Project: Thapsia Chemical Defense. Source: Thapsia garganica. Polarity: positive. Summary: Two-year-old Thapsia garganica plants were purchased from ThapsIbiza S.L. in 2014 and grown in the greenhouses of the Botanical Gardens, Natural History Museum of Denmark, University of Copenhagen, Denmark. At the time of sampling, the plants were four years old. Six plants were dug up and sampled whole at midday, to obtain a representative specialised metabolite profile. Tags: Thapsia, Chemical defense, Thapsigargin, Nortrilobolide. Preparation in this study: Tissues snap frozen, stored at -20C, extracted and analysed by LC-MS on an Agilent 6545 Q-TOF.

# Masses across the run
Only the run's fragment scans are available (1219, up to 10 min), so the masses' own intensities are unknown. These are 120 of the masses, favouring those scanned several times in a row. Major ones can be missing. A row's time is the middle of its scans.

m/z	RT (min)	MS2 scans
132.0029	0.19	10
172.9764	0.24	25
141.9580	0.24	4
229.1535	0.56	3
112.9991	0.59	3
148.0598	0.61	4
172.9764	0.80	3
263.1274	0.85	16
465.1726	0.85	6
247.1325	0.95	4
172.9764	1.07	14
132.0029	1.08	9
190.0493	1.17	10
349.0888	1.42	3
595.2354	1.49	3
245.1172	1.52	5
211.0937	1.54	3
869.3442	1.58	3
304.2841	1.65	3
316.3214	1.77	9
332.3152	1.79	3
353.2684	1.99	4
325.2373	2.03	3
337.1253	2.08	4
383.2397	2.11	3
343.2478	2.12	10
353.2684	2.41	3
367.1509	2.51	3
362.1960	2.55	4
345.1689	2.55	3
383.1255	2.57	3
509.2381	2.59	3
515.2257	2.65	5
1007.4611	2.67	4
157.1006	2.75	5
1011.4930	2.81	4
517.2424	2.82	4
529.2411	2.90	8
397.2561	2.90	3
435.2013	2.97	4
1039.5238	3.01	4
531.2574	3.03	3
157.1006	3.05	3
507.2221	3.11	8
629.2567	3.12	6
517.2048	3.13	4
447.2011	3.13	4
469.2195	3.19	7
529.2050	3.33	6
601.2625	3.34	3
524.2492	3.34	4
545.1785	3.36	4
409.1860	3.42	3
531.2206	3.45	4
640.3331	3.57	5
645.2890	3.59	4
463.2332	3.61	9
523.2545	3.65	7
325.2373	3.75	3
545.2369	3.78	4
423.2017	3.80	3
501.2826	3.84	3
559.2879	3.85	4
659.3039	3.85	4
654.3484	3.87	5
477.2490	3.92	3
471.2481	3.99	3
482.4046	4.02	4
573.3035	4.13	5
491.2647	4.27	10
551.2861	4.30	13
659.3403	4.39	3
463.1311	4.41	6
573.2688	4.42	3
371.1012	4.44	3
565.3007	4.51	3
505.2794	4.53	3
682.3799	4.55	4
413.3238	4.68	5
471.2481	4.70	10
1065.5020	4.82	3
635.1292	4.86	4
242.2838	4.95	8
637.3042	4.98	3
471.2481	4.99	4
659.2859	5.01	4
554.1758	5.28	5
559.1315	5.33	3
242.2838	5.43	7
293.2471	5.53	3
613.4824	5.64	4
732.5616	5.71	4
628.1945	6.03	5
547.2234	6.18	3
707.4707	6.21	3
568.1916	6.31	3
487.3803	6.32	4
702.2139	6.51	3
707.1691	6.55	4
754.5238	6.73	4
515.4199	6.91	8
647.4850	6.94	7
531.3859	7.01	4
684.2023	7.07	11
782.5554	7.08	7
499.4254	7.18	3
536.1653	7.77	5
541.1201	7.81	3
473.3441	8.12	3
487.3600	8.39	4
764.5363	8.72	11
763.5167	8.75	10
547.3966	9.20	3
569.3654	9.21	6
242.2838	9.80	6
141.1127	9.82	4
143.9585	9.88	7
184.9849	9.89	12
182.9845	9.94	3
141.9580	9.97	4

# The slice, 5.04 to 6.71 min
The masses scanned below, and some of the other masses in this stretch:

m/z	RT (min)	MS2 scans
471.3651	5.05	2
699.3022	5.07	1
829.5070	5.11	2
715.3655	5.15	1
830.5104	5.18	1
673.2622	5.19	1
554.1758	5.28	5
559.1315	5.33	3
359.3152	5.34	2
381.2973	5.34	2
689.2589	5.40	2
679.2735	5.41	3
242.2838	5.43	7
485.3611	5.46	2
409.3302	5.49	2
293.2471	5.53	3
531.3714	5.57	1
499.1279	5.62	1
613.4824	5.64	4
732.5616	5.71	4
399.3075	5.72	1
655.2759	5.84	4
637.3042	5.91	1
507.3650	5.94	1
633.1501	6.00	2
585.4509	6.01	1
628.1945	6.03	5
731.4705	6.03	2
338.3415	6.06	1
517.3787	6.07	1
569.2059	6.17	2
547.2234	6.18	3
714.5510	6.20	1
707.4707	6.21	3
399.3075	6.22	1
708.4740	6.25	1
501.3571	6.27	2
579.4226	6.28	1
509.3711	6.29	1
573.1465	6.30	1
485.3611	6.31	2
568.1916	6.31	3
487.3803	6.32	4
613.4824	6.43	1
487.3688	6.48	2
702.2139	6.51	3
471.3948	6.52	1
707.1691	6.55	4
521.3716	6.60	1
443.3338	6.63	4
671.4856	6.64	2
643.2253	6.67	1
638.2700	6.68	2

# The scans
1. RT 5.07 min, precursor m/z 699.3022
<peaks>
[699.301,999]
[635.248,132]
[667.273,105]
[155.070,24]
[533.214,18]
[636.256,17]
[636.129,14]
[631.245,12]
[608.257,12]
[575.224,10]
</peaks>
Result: Likely formula C38H42N4O9 ([M+H]+, ion C38H43N4O9+). Likely class: Tetrapyrroles and derivatives.
Possible structures for C38H42N4O9 [M+H]+ (probability): COC(=O)CCC1=C(CC(=O)OC)c2cc3[nH]c(cc4nc(cc5[nH]c(cc1n2)c(CCC(=O)OC)c5CC(=O)OC)C(C)(C)C4=O)c(C)c3C (0.10); COC(=O)CCC1=C(CC(=O)OC)c2cc3[nH]c(cc4nc(cc5[nH]c(cc1n2)c(CCC(=O)OC)c5CC(=O)OC)C(=O)C4(C)C)c(C)c3C (0.08); CCc1c(C)c2cc3[nH]c(cc4nc(c(C(C(=O)OC)C(=O)OC)c5nc(cc1[nH]2)C(C)=C5C(=O)OC)C(CCC(=O)OC)C4C)c(C)c3C=O (in silico) (0.04); something else (0.78)
Annotated peaks: 699.301 precursor; 667.273 C37H39N4O8+; 635.248 C36H35N4O7+; 608.257 C32H38N3O9+; 575.224 C33H35O9+; 155.070 C8H11O3+

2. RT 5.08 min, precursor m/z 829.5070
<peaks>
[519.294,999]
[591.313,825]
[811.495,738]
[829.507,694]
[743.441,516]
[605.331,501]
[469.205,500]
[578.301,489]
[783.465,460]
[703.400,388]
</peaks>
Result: Mass differences fit H2O to 811.495, C2H6O to 783.465. No confident formula. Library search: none.

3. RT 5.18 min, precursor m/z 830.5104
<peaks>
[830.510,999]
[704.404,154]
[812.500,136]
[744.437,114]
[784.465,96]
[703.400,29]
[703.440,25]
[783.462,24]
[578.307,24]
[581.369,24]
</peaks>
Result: Mass differences fit H2O to 812.500, C2H6O to 784.465. No confident formula. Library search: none.

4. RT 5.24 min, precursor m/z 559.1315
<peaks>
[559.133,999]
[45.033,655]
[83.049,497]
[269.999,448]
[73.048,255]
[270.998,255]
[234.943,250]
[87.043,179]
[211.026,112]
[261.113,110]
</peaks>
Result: Fragments with one fitting formula: 87.043 C4H7O2+, 45.033 C2H5O+. No confident formula. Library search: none.

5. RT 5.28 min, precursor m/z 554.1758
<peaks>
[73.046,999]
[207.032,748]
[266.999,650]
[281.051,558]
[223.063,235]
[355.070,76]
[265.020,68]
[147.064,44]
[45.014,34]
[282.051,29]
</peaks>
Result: Likely siloxane background ion.

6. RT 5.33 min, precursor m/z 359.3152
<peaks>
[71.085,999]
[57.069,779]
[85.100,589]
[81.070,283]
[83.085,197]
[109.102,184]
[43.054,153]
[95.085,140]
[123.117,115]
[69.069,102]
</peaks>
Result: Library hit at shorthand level: MG 18:0 | C21H42O4 | [M+H]+. Belongs to monoacylglycerol.
Annotated peaks: 123.117 C9H15+; 109.102 C8H13+; 95.085 C7H11+; 85.100 C6H13+; 83.085 C6H11+; 81.070 C6H9+; 71.085 C5H11+; 69.069 C5H9+; 57.069 C4H9+

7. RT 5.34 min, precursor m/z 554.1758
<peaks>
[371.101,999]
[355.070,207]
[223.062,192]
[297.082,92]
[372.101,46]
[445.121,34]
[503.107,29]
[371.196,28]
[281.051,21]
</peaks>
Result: Likely siloxane background ion.

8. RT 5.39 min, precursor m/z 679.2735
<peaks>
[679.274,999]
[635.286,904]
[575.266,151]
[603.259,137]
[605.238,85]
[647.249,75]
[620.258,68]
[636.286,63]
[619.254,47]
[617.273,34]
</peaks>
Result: Ion formula probably C36H40N4NaO8+.
Possible structures for C36H40N4O8 [M+Na]+ (probability): Cc1c2[nH]c(c1CCC(=O)O)C=c1[nH]c(c(CCC(=O)O)c1C)=Cc1[nH]c(c(CCC(=O)O)c1C)C=c1[nH]c(c(CCC(=O)O)c1C)=C2 (0.08); CCc1c(C)c2cc3[nH]c(cc4nc(c(CC(=O)OC)c5nc(cc1[nH]2)C(C)=C5C(=O)OC)C(CCC(=O)OC)C4C)c(C)c3C(=O)O (0.04); something else (0.88)
Annotated peaks: 679.274 precursor; 647.249 C35H36N4NaO7+; 635.286 C35H40N4NaO6+

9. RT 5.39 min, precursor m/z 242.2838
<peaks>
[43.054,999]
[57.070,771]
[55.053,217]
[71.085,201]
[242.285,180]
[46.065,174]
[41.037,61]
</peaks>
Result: Composition C16H36N+; not identified further. Likely class: Organonitrogen compounds.
Annotated peaks: 242.285 precursor; 71.085 C5H11+; 57.070 C4H9+; 55.053 C4H7+; 46.065 C2H8N+; 43.054 C3H7+

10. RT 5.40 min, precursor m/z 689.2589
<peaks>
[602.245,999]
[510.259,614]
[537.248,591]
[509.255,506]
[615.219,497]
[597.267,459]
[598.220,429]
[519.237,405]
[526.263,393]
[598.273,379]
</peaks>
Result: Ion formula probably C37H38N4NaO8+. Another ion of the same compound would help confirm this.
Annotated peaks: 526.263 C36H34N2O2+•

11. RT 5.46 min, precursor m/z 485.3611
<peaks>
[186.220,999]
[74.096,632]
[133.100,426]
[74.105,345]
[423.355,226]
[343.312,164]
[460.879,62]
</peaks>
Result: Fragments with one fitting formula: 133.100 C10H13+, 74.096 C4H12N+. No confident formula. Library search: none.

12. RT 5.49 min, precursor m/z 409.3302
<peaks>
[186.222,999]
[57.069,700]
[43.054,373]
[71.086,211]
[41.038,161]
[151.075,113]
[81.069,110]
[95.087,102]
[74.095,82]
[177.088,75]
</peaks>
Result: Ion formula probably C25H45O4+. The call may need more than this one scan.
Annotated peaks: 151.075 C9H11O2+; 81.069 C6H9+; 71.086 C5H11+; 57.069 C4H9+; 43.054 C3H7+; 41.038 C3H5+

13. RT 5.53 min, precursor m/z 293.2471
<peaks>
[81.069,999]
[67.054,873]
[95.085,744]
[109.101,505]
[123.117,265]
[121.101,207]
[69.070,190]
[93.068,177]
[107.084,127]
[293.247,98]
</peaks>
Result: A weak lead: FA 18:3 methyl ester, C19H32O2, [M+H]+.
Annotated peaks: 293.247 precursor; 123.117 C9H15+; 121.101 C9H13+; 109.101 C8H13+; 95.085 C7H11+; 81.069 C6H9+; 69.070 C5H9+; 67.054 C5H7+

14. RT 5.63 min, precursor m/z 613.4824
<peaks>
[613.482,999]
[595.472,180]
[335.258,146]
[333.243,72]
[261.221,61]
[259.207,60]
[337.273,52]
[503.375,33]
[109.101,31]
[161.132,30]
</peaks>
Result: Ion formula probably C39H65O5+.
Annotated peaks: 613.482 precursor; 595.472 C39H63O4+; 503.375 C31H51O5+; 337.273 C21H37O3+; 335.258 C21H35O3+; 333.243 C21H33O3+; 261.221 C18H29O+; 161.132 C12H17+; 109.101 C8H13+

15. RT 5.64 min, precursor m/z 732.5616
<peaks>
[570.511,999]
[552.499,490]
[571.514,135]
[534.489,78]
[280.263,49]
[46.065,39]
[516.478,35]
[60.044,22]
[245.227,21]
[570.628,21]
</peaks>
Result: A weak lead: HexCer 34:1;O4, C40H77NO10, [M+H]+.
Annotated peaks: 570.511 C34H68NO5+; 552.499 C34H66NO4+; 534.489 C34H64NO3+; 280.263 C18H34NO+

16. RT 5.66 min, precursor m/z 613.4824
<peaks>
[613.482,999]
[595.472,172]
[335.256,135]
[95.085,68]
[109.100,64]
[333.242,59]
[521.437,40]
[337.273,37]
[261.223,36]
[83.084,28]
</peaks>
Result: Ion formula probably C39H65O5+.
Annotated peaks: 613.482 precursor; 595.472 C39H63O4+; 521.437 C36H57O2+; 337.273 C21H37O3+; 335.256 C21H35O3+; 333.242 C21H33O3+; 109.100 C8H13+; 95.085 C7H11+; 83.084 C6H11+

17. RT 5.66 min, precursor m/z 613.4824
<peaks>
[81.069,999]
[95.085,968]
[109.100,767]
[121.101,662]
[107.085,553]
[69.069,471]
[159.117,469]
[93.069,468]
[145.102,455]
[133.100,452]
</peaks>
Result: Composition C39H65O5+; not identified further. Likely class: Glycerolipids.
Annotated peaks: 159.117 C12H15+; 145.102 C11H13+; 133.100 C10H13+; 121.101 C9H13+; 109.100 C8H13+; 107.085 C8H11+; 95.085 C7H11+; 93.069 C7H9+; 81.069 C6H9+; 69.069 C5H9+

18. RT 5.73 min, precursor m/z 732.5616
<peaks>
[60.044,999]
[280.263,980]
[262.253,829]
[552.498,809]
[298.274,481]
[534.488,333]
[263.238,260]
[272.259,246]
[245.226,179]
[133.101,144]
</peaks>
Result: Likely formula C40H77NO10 ([M+H]+, ion C40H78NO10+). Likely class: Sphingolipids.
Annotated peaks: 552.498 C34H66NO4+; 534.488 C34H64NO3+; 298.274 C18H36NO2+; 280.263 C18H34NO+; 272.259 C16H34NO2+; 263.238 C18H31O+; 262.253 C18H32N+; 245.226 C18H29+; 133.101 C10H13+; 60.044 C2H6NO+

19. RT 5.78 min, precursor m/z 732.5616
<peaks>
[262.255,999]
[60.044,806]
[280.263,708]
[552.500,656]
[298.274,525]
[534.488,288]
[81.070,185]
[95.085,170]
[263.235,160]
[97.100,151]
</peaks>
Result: Composition C40H78NO10+; not identified further. Likely class: Sphingolipids.
Annotated peaks: 552.500 C34H66NO4+; 534.488 C34H64NO3+; 298.274 C18H36NO2+; 280.263 C18H34NO+; 263.235 C18H31O+; 97.100 C7H13+; 95.085 C7H11+; 81.070 C6H9+; 60.044 C2H6NO+

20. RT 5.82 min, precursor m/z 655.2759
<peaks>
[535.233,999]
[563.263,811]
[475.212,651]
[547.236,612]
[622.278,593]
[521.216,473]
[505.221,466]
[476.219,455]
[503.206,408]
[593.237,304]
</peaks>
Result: Ion formula probably C36H39N4O8+.
Annotated peaks: 593.237 C34H33N4O6+; 547.236 C33H31N4O4+; 475.212 C30H27N4O2+

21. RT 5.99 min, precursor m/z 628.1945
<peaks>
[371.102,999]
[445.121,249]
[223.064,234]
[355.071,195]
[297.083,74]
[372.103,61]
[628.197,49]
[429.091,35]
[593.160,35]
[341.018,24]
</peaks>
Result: Likely siloxane background ion.

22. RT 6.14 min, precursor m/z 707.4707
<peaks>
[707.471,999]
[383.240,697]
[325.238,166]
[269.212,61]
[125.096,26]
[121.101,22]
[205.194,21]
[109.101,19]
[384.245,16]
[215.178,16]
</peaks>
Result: Ion formula probably C38H68NaO10+. Another ion of the same compound would help confirm this.
Annotated peaks: 707.471 precursor; 325.238 C19H33O4+; 269.212 C16H29O3+

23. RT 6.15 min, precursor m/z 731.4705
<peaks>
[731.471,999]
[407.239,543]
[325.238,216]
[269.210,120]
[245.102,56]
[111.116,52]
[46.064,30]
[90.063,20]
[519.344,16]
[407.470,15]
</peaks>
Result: Fragments with one fitting formula: 111.116 C8H15+, 46.064 C2H8N+. No confident formula. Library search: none.

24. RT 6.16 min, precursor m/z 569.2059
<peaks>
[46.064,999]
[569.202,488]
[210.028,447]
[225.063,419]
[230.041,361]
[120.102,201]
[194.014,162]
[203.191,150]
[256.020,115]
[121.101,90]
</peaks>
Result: Tentatively CCC(=O)c1ccc(Cl)cc1-c1cc(=O)n(C(CCOC(C)(C)C)C(=O)Nc2ccc(C(=O)O)cc2)cc1OC (C30H33ClN2O7, [M+H]+). This scan alone may not settle the call.
Possible structures for C30H33ClN2O7 [M+H]+ (probability): CCC(=O)c1ccc(Cl)cc1-c1cc(=O)n(C(CCOC(C)(C)C)C(=O)Nc2ccc(C(=O)O)cc2)cc1OC (0.64); something else (0.36)
Annotated peaks: 569.202 precursor; 256.020 C7H11ClNO7+; 230.041 C6H13ClNO6+; 225.063 C7H14ClN2O4+; 121.101 C9H13+; 120.102 C5H14NO2+; 46.064 C2H8N+

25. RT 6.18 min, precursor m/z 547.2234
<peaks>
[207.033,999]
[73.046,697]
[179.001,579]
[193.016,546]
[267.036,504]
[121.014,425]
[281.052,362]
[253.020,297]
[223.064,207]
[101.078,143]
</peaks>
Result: Likely siloxane background ion.

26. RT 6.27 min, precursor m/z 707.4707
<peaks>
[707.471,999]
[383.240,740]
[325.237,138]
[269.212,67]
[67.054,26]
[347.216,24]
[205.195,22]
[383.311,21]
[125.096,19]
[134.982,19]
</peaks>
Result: Ion formula probably C38H68NaO10+. Another ion of the same compound would help confirm this.
Annotated peaks: 707.471 precursor; 325.237 C19H33O4+; 269.212 C16H29O3+

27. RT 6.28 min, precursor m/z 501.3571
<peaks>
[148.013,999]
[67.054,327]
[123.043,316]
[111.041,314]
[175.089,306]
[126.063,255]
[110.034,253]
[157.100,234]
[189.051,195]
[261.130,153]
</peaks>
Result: Fragments with one fitting formula: 67.054 C5H7+. No confident formula. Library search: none.

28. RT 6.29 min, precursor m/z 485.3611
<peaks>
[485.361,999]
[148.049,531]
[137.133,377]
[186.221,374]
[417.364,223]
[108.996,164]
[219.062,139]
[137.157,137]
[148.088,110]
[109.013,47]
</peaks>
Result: Ion formula probably C29H50NaO4+. Another ion of the same compound would help confirm this.
Annotated peaks: 485.361 precursor; 219.062 C10H12NaO4+; 148.088 C10H12O+•; 137.133 C10H17+

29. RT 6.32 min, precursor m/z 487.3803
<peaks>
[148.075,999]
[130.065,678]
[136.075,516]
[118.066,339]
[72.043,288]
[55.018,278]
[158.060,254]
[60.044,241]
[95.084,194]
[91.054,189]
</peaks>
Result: Fragments with one fitting formula: 130.065 C9H8N+, 118.066 C8H8N+, 91.054 C7H7+, 72.043 C3H6NO+, 60.044 C2H6NO+, 55.018 C3H3O+. Possible markers: 130.065 (indole methylene), 91.054 (benzyl or tropylium). No confident formula. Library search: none.

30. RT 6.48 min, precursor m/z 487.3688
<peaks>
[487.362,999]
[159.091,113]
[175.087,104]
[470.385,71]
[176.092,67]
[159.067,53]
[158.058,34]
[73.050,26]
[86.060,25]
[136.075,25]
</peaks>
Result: Fragments with one fitting formula: 86.060 C4H8NO+. No confident formula. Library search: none.

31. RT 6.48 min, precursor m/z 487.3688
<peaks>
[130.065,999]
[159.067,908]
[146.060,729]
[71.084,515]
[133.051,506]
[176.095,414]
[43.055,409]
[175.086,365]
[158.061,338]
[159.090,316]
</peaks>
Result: Fragments with one fitting formula: 130.065 C9H8N+, 71.084 C5H11+, 43.055 C3H7+. Possible markers: 130.065 (indole methylene). No confident formula. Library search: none.

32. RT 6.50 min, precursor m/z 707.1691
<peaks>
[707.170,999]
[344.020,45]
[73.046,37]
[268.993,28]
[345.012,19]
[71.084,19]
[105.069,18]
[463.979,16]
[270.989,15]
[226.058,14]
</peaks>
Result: Fragments with one fitting formula: 105.069 C8H9+, 71.084 C5H11+. No confident formula. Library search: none.

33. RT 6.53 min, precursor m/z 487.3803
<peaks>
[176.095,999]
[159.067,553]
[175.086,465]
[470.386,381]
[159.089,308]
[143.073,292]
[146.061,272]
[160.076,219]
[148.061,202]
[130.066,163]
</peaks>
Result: Fragments with one fitting formula: 130.066 C9H8N+. Possible markers: 130.066 (indole methylene). No confident formula. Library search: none.

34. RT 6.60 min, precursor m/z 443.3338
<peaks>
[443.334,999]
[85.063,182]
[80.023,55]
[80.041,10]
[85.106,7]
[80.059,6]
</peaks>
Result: Ion formula probably C23H48NaO6+. This scan alone may not settle the call.

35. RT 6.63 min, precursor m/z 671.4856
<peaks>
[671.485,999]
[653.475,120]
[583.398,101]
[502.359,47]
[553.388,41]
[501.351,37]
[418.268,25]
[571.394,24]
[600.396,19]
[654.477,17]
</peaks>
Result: Ion formula probably C39H68NaO7+. This scan alone may not settle the call.
Possible structures for C39H68O7 [M+Na]+ (probability): Uvaricin, CCCCCCCCCCC(OC(C)=O)C1CCC(C2CCC(C(O)CCCCCCCCCCCCC3=CC(C)OC3=O)O2)O1 (0.11); something else (0.89)
Annotated peaks: 671.485 precursor; 653.475 C39H66NaO6+; 600.396 C34H57NaO7+•; 583.398 C34H56NaO6+; 571.394 C33H56NaO6+; 553.388 C33H54NaO5+; 502.359 C29H51NaO5+•; 501.351 C29H50NaO5+

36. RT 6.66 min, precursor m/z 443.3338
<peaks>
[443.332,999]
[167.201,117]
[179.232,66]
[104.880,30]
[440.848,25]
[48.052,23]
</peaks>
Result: Ion formula probably C23H48NaO6+. This scan alone may not settle the call.

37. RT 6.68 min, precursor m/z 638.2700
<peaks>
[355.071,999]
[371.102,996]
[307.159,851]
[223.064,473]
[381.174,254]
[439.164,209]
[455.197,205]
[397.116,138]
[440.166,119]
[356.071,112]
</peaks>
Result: Likely siloxane background ion.

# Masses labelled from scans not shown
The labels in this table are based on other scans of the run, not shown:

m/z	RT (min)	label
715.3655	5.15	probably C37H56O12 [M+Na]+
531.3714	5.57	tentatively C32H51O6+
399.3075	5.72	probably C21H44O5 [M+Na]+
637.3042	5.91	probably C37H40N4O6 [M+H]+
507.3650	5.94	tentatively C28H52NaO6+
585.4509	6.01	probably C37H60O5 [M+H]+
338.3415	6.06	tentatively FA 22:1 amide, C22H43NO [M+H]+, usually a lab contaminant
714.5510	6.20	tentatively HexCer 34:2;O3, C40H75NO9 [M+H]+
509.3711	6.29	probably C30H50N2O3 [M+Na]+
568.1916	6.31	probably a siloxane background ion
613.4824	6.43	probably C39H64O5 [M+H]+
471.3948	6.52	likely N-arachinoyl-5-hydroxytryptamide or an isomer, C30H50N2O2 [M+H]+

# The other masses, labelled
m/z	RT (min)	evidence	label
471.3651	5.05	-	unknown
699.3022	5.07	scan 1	probably C38H42N4O9 [M+H]+
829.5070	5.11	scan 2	unknown
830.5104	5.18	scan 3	unknown
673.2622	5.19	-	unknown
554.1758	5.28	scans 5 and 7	probably a siloxane background ion
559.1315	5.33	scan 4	unknown
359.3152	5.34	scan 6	putatively MG 18:0, C21H42O4 [M+H]+
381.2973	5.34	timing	probably [M+Na]+ of the molecule that gives 359.3152 (putatively MG 18:0)
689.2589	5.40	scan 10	tentatively C37H38N4NaO8+
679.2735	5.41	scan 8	tentatively C36H40N4NaO8+
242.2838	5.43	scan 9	C16H36N+
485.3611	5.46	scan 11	unknown
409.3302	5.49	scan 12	tentatively C25H45O4+
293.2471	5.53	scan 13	tentatively FA 18:3 methyl ester, C19H32O2 [M+H]+
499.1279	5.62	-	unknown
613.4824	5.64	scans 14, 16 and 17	tentatively C39H65O5+
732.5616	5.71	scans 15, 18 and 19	tentatively HexCer 34:1;O4, C40H77NO10 [M+H]+
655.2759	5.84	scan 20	tentatively C36H39N4O8+
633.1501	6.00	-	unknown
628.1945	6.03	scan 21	probably a siloxane background ion
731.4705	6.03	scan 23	unknown
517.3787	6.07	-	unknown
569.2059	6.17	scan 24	tentatively CCC(=O)c1ccc(Cl)cc1-c1cc(=O)n(C(CCOC(C)(C)C)C(=O)Nc2ccc(C(=O)O)cc2)cc1OC, C30H33ClN2O7 [M+H]+
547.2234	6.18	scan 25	probably a siloxane background ion
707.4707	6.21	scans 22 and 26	tentatively C38H68NaO10+
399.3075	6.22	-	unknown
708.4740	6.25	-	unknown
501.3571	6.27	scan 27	unknown
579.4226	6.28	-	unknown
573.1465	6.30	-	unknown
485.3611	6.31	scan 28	tentatively C29H50NaO4+
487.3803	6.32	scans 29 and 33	unknown
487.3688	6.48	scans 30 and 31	unknown
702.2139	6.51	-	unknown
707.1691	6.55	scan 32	unknown
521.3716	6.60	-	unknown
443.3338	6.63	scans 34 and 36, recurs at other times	tentatively C23H48NaO6+ (perhaps background, or a peak's tail)
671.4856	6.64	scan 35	tentatively C39H68NaO7+
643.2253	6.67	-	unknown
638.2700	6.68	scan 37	probably a siloxane background ion

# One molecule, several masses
- At 5.34 min, 2 masses probably come from one molecule, putatively MG 18:0 (C21H42O4): 359.3152 [M+H]+ and 381.2973 [M+Na]+.